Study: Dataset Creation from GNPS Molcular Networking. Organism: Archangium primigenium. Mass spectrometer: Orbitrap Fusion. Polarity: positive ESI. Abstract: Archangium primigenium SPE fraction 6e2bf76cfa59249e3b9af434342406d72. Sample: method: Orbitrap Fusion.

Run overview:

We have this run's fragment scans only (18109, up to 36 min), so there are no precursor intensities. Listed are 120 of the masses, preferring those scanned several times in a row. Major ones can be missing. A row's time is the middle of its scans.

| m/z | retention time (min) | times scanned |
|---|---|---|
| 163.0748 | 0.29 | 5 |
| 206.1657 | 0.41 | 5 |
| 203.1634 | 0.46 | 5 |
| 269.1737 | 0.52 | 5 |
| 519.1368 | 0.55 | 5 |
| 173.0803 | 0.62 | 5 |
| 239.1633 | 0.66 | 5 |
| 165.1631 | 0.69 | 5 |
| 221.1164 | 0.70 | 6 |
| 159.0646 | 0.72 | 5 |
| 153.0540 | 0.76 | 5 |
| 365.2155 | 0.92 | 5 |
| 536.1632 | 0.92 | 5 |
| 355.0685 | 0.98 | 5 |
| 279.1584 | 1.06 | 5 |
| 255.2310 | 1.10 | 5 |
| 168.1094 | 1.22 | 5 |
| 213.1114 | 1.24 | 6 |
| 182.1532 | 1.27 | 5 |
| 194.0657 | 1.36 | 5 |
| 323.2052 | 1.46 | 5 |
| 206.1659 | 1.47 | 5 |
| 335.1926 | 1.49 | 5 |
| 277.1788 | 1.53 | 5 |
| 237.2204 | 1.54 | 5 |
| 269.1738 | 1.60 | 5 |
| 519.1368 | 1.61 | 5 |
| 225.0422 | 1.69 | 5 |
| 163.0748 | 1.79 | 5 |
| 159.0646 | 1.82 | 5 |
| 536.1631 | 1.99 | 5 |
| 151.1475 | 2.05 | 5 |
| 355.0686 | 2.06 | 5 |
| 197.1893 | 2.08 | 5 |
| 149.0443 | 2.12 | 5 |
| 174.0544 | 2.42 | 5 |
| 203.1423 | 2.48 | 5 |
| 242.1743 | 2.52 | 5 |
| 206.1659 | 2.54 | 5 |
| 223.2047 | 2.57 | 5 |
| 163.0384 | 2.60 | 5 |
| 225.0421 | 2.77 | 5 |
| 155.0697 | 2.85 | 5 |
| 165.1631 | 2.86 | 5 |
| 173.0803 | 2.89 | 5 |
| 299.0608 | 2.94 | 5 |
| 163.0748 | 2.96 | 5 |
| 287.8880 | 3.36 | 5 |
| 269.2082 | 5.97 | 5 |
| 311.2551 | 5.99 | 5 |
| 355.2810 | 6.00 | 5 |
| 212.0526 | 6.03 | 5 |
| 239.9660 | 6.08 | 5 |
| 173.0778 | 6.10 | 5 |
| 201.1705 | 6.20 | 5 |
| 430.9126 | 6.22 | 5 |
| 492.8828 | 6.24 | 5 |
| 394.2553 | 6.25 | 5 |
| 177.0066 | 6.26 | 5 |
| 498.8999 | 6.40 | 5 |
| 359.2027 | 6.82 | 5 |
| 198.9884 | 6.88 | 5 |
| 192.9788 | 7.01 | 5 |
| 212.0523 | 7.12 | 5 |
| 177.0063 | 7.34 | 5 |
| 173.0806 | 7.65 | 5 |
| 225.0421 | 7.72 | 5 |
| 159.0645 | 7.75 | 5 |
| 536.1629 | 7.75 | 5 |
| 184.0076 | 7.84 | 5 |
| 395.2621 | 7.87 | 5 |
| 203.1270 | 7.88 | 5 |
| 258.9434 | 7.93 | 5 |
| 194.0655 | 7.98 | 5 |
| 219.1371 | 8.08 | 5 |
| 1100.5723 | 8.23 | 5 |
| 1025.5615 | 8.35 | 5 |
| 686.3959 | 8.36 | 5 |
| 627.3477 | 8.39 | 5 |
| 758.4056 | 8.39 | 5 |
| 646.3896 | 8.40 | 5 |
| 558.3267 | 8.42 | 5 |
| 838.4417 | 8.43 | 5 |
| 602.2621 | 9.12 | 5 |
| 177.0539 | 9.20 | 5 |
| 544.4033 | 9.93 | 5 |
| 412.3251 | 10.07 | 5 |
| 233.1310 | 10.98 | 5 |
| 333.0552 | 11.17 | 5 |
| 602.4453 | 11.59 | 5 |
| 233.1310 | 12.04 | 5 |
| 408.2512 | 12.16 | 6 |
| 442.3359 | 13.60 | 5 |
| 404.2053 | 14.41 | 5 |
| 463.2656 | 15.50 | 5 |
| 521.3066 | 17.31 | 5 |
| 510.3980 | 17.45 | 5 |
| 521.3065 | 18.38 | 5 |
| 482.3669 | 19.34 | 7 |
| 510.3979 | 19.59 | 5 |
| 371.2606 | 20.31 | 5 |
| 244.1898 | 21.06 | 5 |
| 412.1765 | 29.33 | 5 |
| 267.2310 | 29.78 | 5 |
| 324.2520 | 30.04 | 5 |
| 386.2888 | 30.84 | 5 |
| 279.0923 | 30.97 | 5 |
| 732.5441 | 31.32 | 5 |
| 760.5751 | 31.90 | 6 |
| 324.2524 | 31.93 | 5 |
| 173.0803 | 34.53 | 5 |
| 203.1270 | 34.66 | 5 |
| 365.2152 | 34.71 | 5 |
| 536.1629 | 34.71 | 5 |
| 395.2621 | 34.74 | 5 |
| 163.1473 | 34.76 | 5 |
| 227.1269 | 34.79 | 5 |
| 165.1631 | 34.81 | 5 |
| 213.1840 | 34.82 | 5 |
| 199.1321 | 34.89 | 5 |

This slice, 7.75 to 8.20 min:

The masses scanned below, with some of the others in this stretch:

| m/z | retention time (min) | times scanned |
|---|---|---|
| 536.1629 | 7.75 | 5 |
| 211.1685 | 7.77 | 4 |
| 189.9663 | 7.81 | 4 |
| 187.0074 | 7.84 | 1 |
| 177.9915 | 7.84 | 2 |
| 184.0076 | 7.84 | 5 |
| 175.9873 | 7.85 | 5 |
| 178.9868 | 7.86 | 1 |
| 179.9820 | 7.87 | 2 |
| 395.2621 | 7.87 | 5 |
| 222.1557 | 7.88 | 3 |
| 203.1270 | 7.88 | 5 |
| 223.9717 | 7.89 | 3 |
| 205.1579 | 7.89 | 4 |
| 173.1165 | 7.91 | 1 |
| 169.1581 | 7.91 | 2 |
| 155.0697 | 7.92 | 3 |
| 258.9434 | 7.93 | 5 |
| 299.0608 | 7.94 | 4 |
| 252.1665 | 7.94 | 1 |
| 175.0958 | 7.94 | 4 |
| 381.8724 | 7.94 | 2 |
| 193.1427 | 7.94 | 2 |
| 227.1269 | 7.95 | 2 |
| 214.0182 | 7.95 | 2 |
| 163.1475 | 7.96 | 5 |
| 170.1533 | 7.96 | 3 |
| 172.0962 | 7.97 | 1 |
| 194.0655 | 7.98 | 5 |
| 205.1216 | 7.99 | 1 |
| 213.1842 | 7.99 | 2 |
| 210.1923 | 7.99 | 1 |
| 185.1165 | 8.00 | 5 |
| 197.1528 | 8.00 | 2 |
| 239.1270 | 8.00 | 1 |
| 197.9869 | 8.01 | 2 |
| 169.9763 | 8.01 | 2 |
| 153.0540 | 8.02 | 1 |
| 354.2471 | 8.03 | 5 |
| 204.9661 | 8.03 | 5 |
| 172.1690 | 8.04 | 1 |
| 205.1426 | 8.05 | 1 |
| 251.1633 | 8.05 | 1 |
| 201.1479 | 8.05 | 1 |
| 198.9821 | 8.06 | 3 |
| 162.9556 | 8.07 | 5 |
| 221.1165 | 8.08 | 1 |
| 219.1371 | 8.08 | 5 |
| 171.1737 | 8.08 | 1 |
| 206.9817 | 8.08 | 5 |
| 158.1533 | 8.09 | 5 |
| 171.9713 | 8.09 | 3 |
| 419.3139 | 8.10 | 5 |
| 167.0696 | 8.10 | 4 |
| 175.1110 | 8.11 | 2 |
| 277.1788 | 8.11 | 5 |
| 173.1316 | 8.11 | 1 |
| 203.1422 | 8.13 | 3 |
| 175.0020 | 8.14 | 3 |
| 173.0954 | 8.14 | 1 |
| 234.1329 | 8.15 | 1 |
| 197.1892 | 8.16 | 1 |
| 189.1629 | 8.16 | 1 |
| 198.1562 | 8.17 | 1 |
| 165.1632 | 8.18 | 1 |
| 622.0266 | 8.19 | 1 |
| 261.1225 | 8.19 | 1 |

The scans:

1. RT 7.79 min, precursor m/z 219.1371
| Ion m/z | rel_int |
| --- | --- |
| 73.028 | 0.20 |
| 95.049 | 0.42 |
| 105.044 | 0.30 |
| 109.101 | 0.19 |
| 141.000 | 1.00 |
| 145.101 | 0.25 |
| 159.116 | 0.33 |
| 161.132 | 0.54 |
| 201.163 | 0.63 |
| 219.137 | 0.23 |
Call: C14H19O2+; most likely C14H18O2 as [M+H]+. No structure assigned. Confidence 0.78.
Peak formulas, by exact mass: 219.137 C14H19O2+ (precursor) | 161.132 C12H17+ (C2H2O2 lost) | 159.116 C12H15+ (C2H4O2 lost) | 145.101 C11H13+ (C3H6O2 lost) | 109.101 C8H13+ (C6H6O2 lost) | 95.049 C6H7O+ (C8H12O lost) | 73.028 C3H5O2+ (C11H14 lost)

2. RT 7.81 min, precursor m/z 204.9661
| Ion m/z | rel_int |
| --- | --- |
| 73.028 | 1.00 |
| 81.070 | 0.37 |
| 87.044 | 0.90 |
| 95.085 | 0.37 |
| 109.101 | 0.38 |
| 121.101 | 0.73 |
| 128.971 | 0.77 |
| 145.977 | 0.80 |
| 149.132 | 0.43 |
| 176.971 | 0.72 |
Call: Precursor loses CO to 176.971.

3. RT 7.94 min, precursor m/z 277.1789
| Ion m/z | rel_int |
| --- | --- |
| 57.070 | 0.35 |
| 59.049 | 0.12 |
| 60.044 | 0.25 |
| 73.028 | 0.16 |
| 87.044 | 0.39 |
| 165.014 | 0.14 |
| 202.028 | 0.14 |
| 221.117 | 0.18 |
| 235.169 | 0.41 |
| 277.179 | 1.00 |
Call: Composition C17H25O3+; not identified further. Confidence 0.99.
Peak formulas, by exact mass: 277.179 C17H25O3+ (precursor) | 235.169 C15H23O2+ (C2H2O lost) | 221.117 C13H17O3+ (C4H8 lost) | 87.044 C4H7O2+ (C13H18O lost) | 73.028 C3H5O2+ | 59.049 C3H7O+ | 57.070 C4H9+

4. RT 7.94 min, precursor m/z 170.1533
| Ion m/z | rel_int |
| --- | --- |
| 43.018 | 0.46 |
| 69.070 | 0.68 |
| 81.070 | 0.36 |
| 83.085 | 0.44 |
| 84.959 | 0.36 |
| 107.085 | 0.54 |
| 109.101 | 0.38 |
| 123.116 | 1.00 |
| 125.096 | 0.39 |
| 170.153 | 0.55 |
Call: C10H20NO+; most likely C10H16O as [M+NH4]+. No structure assigned. Confidence 0.95.
Peak formulas, by exact mass: 170.153 C10H20NO+ (precursor) | 125.096 C8H13O+ (C2H7N lost) | 123.116 C9H15+ (CH5NO lost) | 109.101 C8H13+ (C2H7NO lost) | 107.085 C8H11+ | 83.085 C6H11+ (C4H9NO lost) | 81.070 C6H9+ (C4H11NO lost) | 69.070 C5H9+ (C5H11NO lost) | 43.018 C2H3O+ (C8H17N lost)

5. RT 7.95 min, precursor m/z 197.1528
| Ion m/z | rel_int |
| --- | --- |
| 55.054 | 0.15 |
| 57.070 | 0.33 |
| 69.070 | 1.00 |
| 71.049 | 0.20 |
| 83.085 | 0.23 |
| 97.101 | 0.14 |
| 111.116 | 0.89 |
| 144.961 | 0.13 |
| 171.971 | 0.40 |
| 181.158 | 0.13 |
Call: Composition C12H21O2+; not identified further. Confidence 0.99.
Peak formulas, by exact mass: 111.116 C8H15+ (C4H6O2 lost) | 97.101 C7H13+ (C5H8O2 lost) | 83.085 C6H11+ (C6H10O2 lost) | 71.049 C4H7O+ (C8H14O lost) | 69.070 C5H9+ (C7H12O2 lost) | 57.070 C4H9+ (C8H12O2 lost) | 55.054 C4H7+ (C8H14O2 lost)

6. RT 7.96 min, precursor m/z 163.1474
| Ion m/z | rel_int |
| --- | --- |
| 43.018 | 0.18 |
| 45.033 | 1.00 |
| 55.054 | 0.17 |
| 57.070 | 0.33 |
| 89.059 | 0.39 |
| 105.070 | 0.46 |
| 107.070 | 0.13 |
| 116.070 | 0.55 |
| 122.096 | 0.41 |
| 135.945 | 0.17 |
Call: Composition C12H19+; not identified further. Another ion of the same compound would help confirm this. Much of the strong signal is not assigned to this ion.

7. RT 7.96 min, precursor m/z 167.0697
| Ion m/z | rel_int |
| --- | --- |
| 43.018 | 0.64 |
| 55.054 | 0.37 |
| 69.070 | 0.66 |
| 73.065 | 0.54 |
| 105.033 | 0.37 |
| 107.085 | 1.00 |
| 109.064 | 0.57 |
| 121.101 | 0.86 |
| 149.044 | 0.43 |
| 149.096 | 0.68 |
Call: C9H11O3+; most likely C9H10O3 as [M+H]+. No structure assigned. Confidence 0.98.
Peak formulas, by exact mass: 109.064 C7H9O+ (C2H2O2 lost) | 105.033 C7H5O+ (C2H6O2 lost) | 69.070 C5H9+ (C4H2O3 lost) | 55.054 C4H7+ (C5H4O3 lost) | 43.018 C2H3O+ (C7H8O2 lost)

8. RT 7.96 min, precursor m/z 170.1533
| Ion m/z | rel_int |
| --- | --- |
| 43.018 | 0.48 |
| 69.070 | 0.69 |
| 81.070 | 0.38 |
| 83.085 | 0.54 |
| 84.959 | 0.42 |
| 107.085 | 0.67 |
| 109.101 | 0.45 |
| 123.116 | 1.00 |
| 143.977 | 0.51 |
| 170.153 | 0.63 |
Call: C10H20NO+; most likely C10H16O as [M+NH4]+. No structure assigned. Confidence 0.94.
Peak formulas, by exact mass: 170.153 C10H20NO+ (precursor) | 123.116 C9H15+ (CH5NO lost) | 109.101 C8H13+ (C2H7NO lost) | 107.085 C8H11+ | 83.085 C6H11+ (C4H9NO lost) | 81.070 C6H9+ (C4H11NO lost) | 69.070 C5H9+ (C5H11NO lost) | 43.018 C2H3O+ (C8H17N lost)

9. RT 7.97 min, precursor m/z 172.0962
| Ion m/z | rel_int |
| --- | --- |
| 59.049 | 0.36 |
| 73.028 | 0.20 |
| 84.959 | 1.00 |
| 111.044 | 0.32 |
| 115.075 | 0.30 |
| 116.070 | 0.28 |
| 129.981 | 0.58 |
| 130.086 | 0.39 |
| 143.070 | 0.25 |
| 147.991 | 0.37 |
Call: C8H14NO3+; most likely C8H13NO3 as [M+H]+. No structure assigned. Confidence 0.81.
Peak formulas, by exact mass: 143.070 C7H11O3+ (CH3N lost) | 130.086 C6H12NO2+ (C2H2O lost) | 116.070 C5H10NO2+ (C3H4O lost) | 115.075 C6H11O2+ (C2H3NO lost) | 111.044 C6H7O2+ (C2H7NO lost) | 73.028 C3H5O2+ (C5H9NO lost) | 59.049 C3H7O+ (C5H7NO2 lost)

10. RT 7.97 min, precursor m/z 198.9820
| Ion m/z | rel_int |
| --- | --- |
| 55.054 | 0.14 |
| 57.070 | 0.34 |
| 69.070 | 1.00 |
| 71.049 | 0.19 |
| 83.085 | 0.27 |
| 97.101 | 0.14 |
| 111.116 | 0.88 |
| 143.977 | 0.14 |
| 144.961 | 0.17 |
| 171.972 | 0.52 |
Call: Precursor loses HCN to 171.972.

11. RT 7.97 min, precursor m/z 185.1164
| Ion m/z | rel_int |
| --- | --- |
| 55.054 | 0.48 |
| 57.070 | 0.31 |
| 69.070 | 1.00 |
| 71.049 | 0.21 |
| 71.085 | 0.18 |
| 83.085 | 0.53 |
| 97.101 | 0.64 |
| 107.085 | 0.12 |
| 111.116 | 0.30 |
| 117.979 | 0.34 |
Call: C10H17O3+; most likely C10H16O3 as [M+H]+. No structure assigned. Confidence 0.95.
Peak formulas, by exact mass: 111.116 C8H15+ (C2H2O3 lost) | 107.085 C8H11+ (C2H6O3 lost) | 97.101 C7H13+ (C3H4O3 lost) | 83.085 C6H11+ (C4H6O3 lost) | 71.085 C5H11+ (C5H6O3 lost) | 71.049 C4H7O+ (C6H10O2 lost) | 69.070 C5H9+ (C5H8O3 lost) | 57.070 C4H9+ (C6H8O3 lost) | 55.054 C4H7+ (C6H10O3 lost)

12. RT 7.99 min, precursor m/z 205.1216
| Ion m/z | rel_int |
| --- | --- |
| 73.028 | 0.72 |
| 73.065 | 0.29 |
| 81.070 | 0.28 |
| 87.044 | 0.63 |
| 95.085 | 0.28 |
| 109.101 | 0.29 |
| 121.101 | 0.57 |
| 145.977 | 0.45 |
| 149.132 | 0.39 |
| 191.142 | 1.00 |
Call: Composition C13H17O2+; not identified further. Confidence 0.99.
Peak formulas, by exact mass: 149.132 C11H17+ (C2O2 lost) | 121.101 C9H13+ (C4H4O2 lost) | 109.101 C8H13+ (C5H4O2 lost) | 95.085 C7H11+ (C6H6O2 lost) | 87.044 C4H7O2+ (C9H10 lost) | 81.070 C6H9+ (C7H8O2 lost) | 73.065 C4H9O+ (C9H8O lost) | 73.028 C3H5O2+ (C10H12 lost)

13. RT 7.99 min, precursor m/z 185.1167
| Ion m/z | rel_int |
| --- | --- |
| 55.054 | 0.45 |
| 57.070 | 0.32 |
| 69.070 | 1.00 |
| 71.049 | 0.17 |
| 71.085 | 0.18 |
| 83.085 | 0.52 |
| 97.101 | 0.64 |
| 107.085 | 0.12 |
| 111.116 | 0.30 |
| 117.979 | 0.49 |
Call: C10H17O3+; most likely C10H16O3 as [M+H]+. No structure assigned. Confidence 0.94.
Peak formulas, by exact mass: 111.116 C8H15+ (C2H2O3 lost) | 107.085 C8H11+ (C2H6O3 lost) | 97.101 C7H13+ (C3H4O3 lost) | 83.085 C6H11+ (C4H6O3 lost) | 71.085 C5H11+ (C5H6O3 lost) | 71.049 C4H7O+ (C6H10O2 lost) | 69.070 C5H9+ (C5H8O3 lost) | 57.070 C4H9+ (C6H8O3 lost) | 55.054 C4H7+ (C6H10O3 lost)

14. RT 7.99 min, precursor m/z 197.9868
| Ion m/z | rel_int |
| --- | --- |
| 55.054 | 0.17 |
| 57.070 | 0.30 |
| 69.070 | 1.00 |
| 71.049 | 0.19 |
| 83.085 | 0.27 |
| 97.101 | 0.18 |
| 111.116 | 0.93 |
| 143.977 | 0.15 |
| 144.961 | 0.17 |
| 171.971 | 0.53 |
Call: No annotation.

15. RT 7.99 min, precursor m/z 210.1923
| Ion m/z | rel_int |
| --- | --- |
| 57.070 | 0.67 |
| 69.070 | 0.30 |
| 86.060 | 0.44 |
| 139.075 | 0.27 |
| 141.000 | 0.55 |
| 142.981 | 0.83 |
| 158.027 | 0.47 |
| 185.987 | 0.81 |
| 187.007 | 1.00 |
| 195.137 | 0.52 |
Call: Low-mass fragments fit 57.070 C4H9+.

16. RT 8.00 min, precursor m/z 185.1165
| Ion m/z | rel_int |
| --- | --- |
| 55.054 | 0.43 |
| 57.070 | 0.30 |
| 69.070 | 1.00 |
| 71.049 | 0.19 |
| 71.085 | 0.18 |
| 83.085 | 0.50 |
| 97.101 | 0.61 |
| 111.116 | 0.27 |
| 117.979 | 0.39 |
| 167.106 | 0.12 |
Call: C10H17O3+; most likely C10H16O3 as [M+H]+. No structure assigned. Confidence 0.94.
Peak formulas, by exact mass: 167.106 C10H15O2+ (H2O lost) | 111.116 C8H15+ (C2H2O3 lost) | 97.101 C7H13+ (C3H4O3 lost) | 83.085 C6H11+ (C4H6O3 lost) | 71.085 C5H11+ (C5H6O3 lost) | 71.049 C4H7O+ (C6H10O2 lost) | 69.070 C5H9+ (C5H8O3 lost) | 57.070 C4H9+ (C6H8O3 lost) | 55.054 C4H7+ (C6H10O3 lost)

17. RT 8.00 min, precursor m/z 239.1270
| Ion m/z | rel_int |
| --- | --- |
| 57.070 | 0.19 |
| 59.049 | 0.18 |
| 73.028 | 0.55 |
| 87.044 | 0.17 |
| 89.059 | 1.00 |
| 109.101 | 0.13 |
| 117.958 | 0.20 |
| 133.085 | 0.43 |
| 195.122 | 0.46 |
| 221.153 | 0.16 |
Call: C13H19O4+; most likely C13H18O4 as [M+H]+. No structure assigned. Confidence 0.95.
Peak formulas, by exact mass: 109.101 C8H13+ (C5H6O4 lost) | 89.059 C4H9O2+ (C9H10O2 lost) | 87.044 C4H7O2+ (C9H12O2 lost) | 73.028 C3H5O2+ (C10H14O2 lost) | 59.049 C3H7O+ (C10H12O3 lost) | 57.070 C4H9+ (C9H10O4 lost)

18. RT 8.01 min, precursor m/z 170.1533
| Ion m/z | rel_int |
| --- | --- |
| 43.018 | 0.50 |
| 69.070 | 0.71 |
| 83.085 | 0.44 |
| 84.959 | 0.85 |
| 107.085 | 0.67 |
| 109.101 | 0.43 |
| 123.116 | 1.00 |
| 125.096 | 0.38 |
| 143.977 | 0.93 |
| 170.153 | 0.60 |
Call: C10H20NO+; most likely C10H16O as [M+NH4]+. No structure assigned. Confidence 0.93.
Peak formulas, by exact mass: 170.153 C10H20NO+ (precursor) | 125.096 C8H13O+ (C2H7N lost) | 123.116 C9H15+ (CH5NO lost) | 109.101 C8H13+ (C2H7NO lost) | 107.085 C8H11+ | 83.085 C6H11+ (C4H9NO lost) | 69.070 C5H9+ (C5H11NO lost) | 43.018 C2H3O+ (C8H17N lost)

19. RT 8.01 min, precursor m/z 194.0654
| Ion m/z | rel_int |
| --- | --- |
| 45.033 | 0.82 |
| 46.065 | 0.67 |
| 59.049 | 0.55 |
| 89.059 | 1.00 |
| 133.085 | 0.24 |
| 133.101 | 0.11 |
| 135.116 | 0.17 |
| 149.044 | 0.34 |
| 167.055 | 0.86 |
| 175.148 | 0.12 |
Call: Reads as magnesium adduct ion (MgC8H12NO3+). Confidence 0.85.

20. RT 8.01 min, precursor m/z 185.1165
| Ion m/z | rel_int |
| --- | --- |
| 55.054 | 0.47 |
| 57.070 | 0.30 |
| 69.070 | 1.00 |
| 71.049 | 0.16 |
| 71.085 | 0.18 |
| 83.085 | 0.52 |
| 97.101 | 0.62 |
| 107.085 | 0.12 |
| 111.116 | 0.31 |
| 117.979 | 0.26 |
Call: C10H17O3+; most likely C10H16O3 as [M+H]+. No structure assigned. Confidence 0.95.
Peak formulas, by exact mass: 111.116 C8H15+ (C2H2O3 lost) | 107.085 C8H11+ (C2H6O3 lost) | 97.101 C7H13+ (C3H4O3 lost) | 83.085 C6H11+ (C4H6O3 lost) | 71.085 C5H11+ (C5H6O3 lost) | 71.049 C4H7O+ (C6H10O2 lost) | 69.070 C5H9+ (C5H8O3 lost) | 57.070 C4H9+ (C6H8O3 lost) | 55.054 C4H7+ (C6H10O3 lost)

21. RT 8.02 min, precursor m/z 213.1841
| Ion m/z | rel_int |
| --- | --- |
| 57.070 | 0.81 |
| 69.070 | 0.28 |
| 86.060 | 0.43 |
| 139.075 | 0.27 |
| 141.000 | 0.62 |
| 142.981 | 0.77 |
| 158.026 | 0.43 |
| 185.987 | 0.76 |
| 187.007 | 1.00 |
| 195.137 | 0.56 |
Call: C13H25O2+; most likely C13H24O2 as [M+H]+. No structure assigned. Much of the strong signal is not assigned to this ion.

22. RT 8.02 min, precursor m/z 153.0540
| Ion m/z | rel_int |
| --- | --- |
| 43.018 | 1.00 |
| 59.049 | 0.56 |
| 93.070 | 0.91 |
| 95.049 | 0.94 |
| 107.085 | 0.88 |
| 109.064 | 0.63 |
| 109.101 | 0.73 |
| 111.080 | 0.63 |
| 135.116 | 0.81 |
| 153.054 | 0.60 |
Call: C8H9O3+; most likely C8H8O3 as [M+H]+. No structure assigned. Confidence 0.89.
Peak formulas, by exact mass: 153.054 C8H9O3+ (precursor) | 109.064 C7H9O+ (CO2 lost) | 95.049 C6H7O+ (C2H2O2 lost) | 43.018 C2H3O+ (C6H6O2 lost)

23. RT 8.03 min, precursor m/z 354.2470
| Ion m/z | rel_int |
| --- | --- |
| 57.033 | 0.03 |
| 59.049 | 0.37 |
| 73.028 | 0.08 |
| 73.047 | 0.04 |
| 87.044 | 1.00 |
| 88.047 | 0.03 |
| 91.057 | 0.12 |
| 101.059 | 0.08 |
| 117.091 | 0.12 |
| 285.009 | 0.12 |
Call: Ion formula probably C16H36NO7+. Confidence 0.83.
Peak formulas, by exact mass: 117.091 C6H13O2+ | 101.059 C5H9O2+ | 87.044 C4H7O2+ | 73.028 C3H5O2+ | 59.049 C3H7O+

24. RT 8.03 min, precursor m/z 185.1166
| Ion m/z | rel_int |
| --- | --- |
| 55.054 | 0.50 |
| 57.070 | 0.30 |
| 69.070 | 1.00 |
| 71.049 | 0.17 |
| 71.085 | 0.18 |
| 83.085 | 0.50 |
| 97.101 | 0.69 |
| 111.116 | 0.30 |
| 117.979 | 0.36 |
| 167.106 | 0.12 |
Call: C10H17O3+; most likely C10H16O3 as [M+H]+. No structure assigned. Confidence 0.95.
Peak formulas, by exact mass: 167.106 C10H15O2+ (H2O lost) | 111.116 C8H15+ (C2H2O3 lost) | 97.101 C7H13+ (C3H4O3 lost) | 83.085 C6H11+ (C4H6O3 lost) | 71.085 C5H11+ (C5H6O3 lost) | 71.049 C4H7O+ (C6H10O2 lost) | 69.070 C5H9+ (C5H8O3 lost) | 57.070 C4H9+ (C6H8O3 lost) | 55.054 C4H7+ (C6H10O3 lost)

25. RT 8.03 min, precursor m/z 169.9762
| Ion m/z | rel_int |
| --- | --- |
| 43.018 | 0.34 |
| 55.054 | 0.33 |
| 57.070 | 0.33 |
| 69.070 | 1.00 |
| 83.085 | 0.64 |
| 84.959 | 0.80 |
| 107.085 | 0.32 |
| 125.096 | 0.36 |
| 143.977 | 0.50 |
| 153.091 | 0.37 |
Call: Unassigned.

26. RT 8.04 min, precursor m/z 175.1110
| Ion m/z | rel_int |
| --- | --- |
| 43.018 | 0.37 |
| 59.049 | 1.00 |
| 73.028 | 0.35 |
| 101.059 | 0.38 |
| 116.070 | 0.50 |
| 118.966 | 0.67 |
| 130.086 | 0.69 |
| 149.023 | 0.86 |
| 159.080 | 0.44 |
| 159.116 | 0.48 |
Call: Ion formula probably C12H15O+. Much of the strong signal is not assigned to this ion.

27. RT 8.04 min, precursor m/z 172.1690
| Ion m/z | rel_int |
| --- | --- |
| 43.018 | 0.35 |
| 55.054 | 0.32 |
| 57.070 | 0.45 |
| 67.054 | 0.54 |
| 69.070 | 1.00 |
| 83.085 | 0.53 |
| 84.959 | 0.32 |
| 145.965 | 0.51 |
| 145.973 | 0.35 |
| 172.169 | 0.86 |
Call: C10H22NO+; most likely C10H18O as [M+NH4]+. No structure assigned. Confidence 0.76.
Peak formulas, by exact mass: 172.169 C10H22NO+ (precursor) | 83.085 C6H11+ (C4H11NO lost) | 69.070 C5H9+ (C5H13NO lost) | 67.054 C5H7+ | 57.070 C4H9+ (C6H13NO lost) | 55.054 C4H7+ (C6H15NO lost) | 43.018 C2H3O+ (C8H19N lost)

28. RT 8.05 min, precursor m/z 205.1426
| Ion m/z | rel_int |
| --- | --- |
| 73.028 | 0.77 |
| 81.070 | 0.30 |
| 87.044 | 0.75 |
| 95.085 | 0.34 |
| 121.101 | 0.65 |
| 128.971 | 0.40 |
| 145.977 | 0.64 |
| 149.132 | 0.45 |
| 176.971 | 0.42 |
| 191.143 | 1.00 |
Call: Composition C10H21O4+; not identified further.

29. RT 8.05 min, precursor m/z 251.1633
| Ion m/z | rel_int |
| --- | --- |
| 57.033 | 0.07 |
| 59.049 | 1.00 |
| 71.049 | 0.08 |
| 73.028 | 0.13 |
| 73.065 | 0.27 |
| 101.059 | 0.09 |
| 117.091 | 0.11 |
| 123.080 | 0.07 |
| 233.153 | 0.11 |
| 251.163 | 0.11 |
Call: Composition C15H23O3+; not identified further. Confidence 1.00.
Peak formulas, by exact mass: 251.163 C15H23O3+ (precursor) | 233.153 C15H21O2+ (H2O lost) | 123.080 C8H11O+ (C7H12O2 lost) | 117.091 C6H13O2+ (C9H10O lost) | 101.059 C5H9O2+ (C10H14O lost) | 73.065 C4H9O+ (C11H14O2 lost) | 73.028 C3H5O2+ (C12H18O lost) | 71.049 C4H7O+ (C11H16O2 lost) | 59.049 C3H7O+ (C12H16O2 lost) | 57.033 C3H5O+ (C12H18O2 lost)

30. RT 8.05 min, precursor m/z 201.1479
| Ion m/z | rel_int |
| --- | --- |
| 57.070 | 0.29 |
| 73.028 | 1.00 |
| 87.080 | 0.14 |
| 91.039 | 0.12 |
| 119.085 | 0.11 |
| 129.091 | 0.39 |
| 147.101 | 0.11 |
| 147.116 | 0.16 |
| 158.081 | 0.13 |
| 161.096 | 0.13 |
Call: Ion formula probably C11H21O3+. Confidence 0.72.
Peak formulas, by exact mass: 147.116 C11H15+ (3 H2O lost) | 147.101 C7H15O3+ (C4H6 lost) | 129.091 C7H13O2+ (C4H8O lost) | 119.085 C9H11+ | 91.039 C3H7O3+ (C8H14 lost) | 87.080 C5H11O+ (C6H10O2 lost) | 73.028 C3H5O2+ (C8H16O lost) | 57.070 C4H9+ (C7H12O3 lost)

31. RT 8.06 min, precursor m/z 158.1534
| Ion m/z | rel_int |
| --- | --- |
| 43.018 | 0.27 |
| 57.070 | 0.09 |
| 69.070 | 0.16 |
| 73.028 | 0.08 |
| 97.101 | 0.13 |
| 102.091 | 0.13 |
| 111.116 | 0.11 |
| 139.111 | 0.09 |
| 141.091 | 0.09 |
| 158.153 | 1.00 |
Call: C9H20NO+; most likely C9H19NO as [M+H]+. No structure assigned. Confidence 0.98.
Peak formulas, by exact mass: 158.153 C9H20NO+ (precursor) | 111.116 C8H15+ (CH5NO lost) | 102.091 C5H12NO+ (C4H8 lost) | 97.101 C7H13+ (C2H7NO lost) | 69.070 C5H9+ (C4H11NO lost) | 57.070 C4H9+ (C5H11NO lost) | 43.018 C2H3O+ (C7H17N lost)

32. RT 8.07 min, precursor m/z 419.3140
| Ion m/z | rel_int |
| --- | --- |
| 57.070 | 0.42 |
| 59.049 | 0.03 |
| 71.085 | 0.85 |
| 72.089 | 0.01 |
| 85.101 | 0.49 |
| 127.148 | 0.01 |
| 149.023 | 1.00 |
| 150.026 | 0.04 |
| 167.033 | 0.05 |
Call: Formula only (level 4): ion C26H43O4+; adduct uncertain.
Peak formulas, by exact mass: 167.033 C8H7O4+ | 149.023 C8H5O3+ | 85.101 C6H13+ | 71.085 C5H11+ | 57.070 C4H9+

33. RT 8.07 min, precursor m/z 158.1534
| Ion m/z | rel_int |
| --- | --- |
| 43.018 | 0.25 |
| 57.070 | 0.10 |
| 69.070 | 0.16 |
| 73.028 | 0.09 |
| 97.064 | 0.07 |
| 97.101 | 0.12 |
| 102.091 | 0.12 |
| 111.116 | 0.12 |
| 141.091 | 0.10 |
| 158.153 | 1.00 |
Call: C9H20NO+; most likely C9H19NO as [M+H]+. No structure assigned. Confidence 0.98.
Peak formulas, by exact mass: 158.153 C9H20NO+ (precursor) | 111.116 C8H15+ (CH5NO lost) | 102.091 C5H12NO+ (C4H8 lost) | 97.101 C7H13+ (C2H7NO lost) | 69.070 C5H9+ (C4H11NO lost) | 57.070 C4H9+ (C5H11NO lost) | 43.018 C2H3O+ (C7H17N lost)

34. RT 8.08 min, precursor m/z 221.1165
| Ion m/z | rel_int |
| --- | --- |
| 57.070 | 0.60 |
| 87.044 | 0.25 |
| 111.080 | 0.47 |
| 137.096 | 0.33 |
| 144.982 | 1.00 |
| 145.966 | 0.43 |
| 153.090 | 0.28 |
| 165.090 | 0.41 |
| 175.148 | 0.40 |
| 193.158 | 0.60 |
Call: Appears at about the same time as scan 17, and together they fit one molecule, C13H18O4, as [M+H]+ there and [M+H-H2O]+ here. The ion is then C13H17O3+.
Peak formulas, by exact mass: 165.090 C10H13O2+ (C3H4O lost) | 153.090 C9H13O2+ (C4H4O lost) | 137.096 C9H13O+ (C4H4O2 lost) | 111.080 C7H11O+ (C6H6O2 lost) | 87.044 C4H7O2+ (C9H10O lost) | 57.070 C4H9+ (C9H8O3 lost)

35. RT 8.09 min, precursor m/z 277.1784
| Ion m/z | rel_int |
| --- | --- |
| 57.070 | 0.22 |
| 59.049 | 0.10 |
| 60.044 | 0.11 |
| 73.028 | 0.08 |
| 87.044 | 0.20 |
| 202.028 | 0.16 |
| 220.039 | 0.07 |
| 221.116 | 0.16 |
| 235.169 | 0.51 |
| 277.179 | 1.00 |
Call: C17H25O3+; most likely C17H24O3 as [M+H]+. No structure assigned. Confidence 0.85.
Peak formulas, by exact mass: 277.179 C17H25O3+ (precursor) | 235.169 C15H23O2+ (C2H2O lost) | 221.116 C13H17O3+ (C4H8 lost) | 87.044 C4H7O2+ (C13H18O lost) | 73.028 C3H5O2+ | 59.049 C3H7O+ | 57.070 C4H9+

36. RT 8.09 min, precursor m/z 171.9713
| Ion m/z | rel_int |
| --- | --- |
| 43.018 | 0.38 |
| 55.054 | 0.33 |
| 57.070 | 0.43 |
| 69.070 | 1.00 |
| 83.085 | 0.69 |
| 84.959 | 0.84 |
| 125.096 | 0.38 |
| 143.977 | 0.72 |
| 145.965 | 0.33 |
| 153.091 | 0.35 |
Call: Precursor loses CO to 143.977.

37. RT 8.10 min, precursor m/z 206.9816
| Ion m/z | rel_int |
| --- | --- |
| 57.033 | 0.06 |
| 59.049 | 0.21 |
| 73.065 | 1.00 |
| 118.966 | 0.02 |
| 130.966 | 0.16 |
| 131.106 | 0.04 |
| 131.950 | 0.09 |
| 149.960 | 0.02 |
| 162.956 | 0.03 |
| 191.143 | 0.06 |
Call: Not annotated.

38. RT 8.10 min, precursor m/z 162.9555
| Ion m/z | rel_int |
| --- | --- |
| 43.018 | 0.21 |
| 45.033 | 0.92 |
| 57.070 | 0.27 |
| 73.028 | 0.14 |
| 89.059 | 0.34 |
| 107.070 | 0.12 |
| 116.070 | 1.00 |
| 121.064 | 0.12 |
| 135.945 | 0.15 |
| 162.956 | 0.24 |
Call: Precursor loses HCN to 135.945.

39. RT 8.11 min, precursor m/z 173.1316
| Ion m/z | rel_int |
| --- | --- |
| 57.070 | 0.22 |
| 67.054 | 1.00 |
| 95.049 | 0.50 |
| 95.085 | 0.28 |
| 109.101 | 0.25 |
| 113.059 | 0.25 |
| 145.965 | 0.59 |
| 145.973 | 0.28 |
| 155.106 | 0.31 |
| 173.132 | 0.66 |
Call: Composition C13H17+; not identified further.

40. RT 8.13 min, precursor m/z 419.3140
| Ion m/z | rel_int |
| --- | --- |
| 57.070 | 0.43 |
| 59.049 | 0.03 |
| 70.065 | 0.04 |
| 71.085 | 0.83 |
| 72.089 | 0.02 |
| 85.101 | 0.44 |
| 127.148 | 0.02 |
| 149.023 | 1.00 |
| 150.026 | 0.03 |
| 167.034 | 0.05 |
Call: Formula only (level 4): ion C26H43O4+; adduct uncertain.
Peak formulas, by exact mass: 167.034 C8H7O4+ | 149.023 C8H5O3+ | 85.101 C6H13+ | 71.085 C5H11+ | 57.070 C4H9+

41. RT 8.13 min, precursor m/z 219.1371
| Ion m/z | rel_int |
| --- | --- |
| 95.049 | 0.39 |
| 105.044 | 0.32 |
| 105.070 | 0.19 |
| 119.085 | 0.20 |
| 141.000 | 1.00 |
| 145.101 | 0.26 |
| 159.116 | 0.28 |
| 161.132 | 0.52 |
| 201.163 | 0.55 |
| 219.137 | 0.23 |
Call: C14H19O2+; most likely C14H18O2 as [M+H]+. No structure assigned. Confidence 0.78.
Peak formulas, by exact mass: 219.137 C14H19O2+ (precursor) | 161.132 C12H17+ (C2H2O2 lost) | 159.116 C12H15+ (C2H4O2 lost) | 145.101 C11H13+ (C3H6O2 lost) | 119.085 C9H11+ (C5H8O2 lost) | 105.070 C8H9+ (C6H10O2 lost) | 95.049 C6H7O+ (C8H12O lost)

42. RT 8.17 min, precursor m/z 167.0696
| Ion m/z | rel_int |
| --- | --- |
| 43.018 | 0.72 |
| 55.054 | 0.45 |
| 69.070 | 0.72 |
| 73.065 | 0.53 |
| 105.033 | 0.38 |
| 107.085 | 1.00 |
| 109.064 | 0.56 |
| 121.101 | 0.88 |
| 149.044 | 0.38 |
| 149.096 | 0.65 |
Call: Low-mass fragments fit 109.064 C7H9O+, 107.085 C8H11+, 73.065 C4H9O+, 69.070 C5H9+, 55.054 C4H7+, 43.018 C2H3O+.

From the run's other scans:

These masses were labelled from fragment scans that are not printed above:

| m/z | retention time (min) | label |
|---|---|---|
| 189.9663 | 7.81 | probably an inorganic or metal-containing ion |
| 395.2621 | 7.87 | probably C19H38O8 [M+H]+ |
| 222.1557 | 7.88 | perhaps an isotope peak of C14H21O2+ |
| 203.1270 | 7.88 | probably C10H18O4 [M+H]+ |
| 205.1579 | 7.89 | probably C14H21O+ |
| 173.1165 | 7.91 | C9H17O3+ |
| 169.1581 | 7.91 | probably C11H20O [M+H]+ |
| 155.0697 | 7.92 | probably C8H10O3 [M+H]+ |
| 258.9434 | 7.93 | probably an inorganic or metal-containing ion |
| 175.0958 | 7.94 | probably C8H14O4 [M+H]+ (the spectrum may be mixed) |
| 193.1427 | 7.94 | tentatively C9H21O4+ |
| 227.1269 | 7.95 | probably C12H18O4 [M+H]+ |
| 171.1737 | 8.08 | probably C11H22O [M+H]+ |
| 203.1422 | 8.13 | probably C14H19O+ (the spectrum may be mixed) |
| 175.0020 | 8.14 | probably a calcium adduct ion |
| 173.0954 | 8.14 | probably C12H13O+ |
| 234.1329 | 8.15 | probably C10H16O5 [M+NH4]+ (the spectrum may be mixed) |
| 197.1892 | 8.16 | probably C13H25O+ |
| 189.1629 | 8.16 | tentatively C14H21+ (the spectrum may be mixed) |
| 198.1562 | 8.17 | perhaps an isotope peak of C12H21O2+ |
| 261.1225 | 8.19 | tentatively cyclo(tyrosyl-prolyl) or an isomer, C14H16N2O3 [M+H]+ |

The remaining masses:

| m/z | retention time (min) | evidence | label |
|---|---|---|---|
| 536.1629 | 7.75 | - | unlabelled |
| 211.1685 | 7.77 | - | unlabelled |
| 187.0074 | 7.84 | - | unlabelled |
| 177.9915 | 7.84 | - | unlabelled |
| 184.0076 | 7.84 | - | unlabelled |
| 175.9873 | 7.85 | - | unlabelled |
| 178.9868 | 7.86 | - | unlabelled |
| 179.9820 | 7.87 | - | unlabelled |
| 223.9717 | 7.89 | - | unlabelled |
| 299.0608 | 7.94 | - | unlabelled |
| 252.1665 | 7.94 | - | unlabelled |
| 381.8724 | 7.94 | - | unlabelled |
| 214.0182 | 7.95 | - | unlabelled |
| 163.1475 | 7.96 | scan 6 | probably C12H19+ (the spectrum may be mixed) |
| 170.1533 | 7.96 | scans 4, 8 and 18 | probably C10H16O [M+NH4]+ |
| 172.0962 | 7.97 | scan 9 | probably C8H13NO3 [M+H]+ |
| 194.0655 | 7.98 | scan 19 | probably a magnesium adduct ion |
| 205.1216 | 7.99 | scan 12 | C13H17O2+ |
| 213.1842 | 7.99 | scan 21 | probably C13H24O2 [M+H]+ (the spectrum may be mixed) |
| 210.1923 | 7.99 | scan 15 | unlabelled |
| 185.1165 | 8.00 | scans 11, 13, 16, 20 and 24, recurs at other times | probably C10H16O3 [M+H]+ (perhaps background, or a peak's tail) |
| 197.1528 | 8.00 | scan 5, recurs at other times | C12H21O2+ (perhaps background, or a peak's tail) |
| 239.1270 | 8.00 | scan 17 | probably C13H18O4 [M+H]+ |
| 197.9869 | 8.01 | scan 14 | unlabelled |
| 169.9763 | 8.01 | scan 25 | unlabelled |
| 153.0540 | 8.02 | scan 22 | probably C8H8O3 [M+H]+ |
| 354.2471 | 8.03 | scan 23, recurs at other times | tentatively C16H36NO7+ (perhaps background, or a peak's tail) |
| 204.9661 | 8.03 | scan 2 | unlabelled |
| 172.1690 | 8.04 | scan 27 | probably C10H18O [M+NH4]+ |
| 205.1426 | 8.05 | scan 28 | probably C10H21O4+ |
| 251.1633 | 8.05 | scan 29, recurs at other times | C15H23O3+ (perhaps background, or a peak's tail) |
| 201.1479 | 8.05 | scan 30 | tentatively C11H21O3+ |
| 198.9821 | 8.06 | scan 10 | unlabelled |
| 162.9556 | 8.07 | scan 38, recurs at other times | unlabelled (perhaps background, or a peak's tail) |
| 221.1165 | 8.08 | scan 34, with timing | probably [M+H-H2O]+ of the molecule that gives 239.1270 (C13H18O4) |
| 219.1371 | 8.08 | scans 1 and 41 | probably C14H18O2 [M+H]+ |
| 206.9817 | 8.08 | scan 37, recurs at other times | unlabelled (perhaps background, or a peak's tail) |
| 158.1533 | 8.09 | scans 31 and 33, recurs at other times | probably C9H19NO [M+H]+ (perhaps background, or a peak's tail) |
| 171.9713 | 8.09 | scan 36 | unlabelled |
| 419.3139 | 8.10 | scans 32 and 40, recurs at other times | C26H43O4+ (perhaps background, or a peak's tail) |
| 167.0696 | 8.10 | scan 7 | probably C9H10O3 [M+H]+ |
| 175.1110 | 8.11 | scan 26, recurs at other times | tentatively C12H15O+ (the spectrum may be mixed) (perhaps background, or a peak's tail) |
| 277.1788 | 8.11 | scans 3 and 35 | probably C17H24O3 [M+H]+ |
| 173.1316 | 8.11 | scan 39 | probably C13H17+ |
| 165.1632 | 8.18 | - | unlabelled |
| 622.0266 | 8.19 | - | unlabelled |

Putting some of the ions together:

- At 8.00 min, 2 masses probably come from one molecule, C13H18O4: 239.1270 [M+H]+ and 221.1165 [M+H-H2O]+.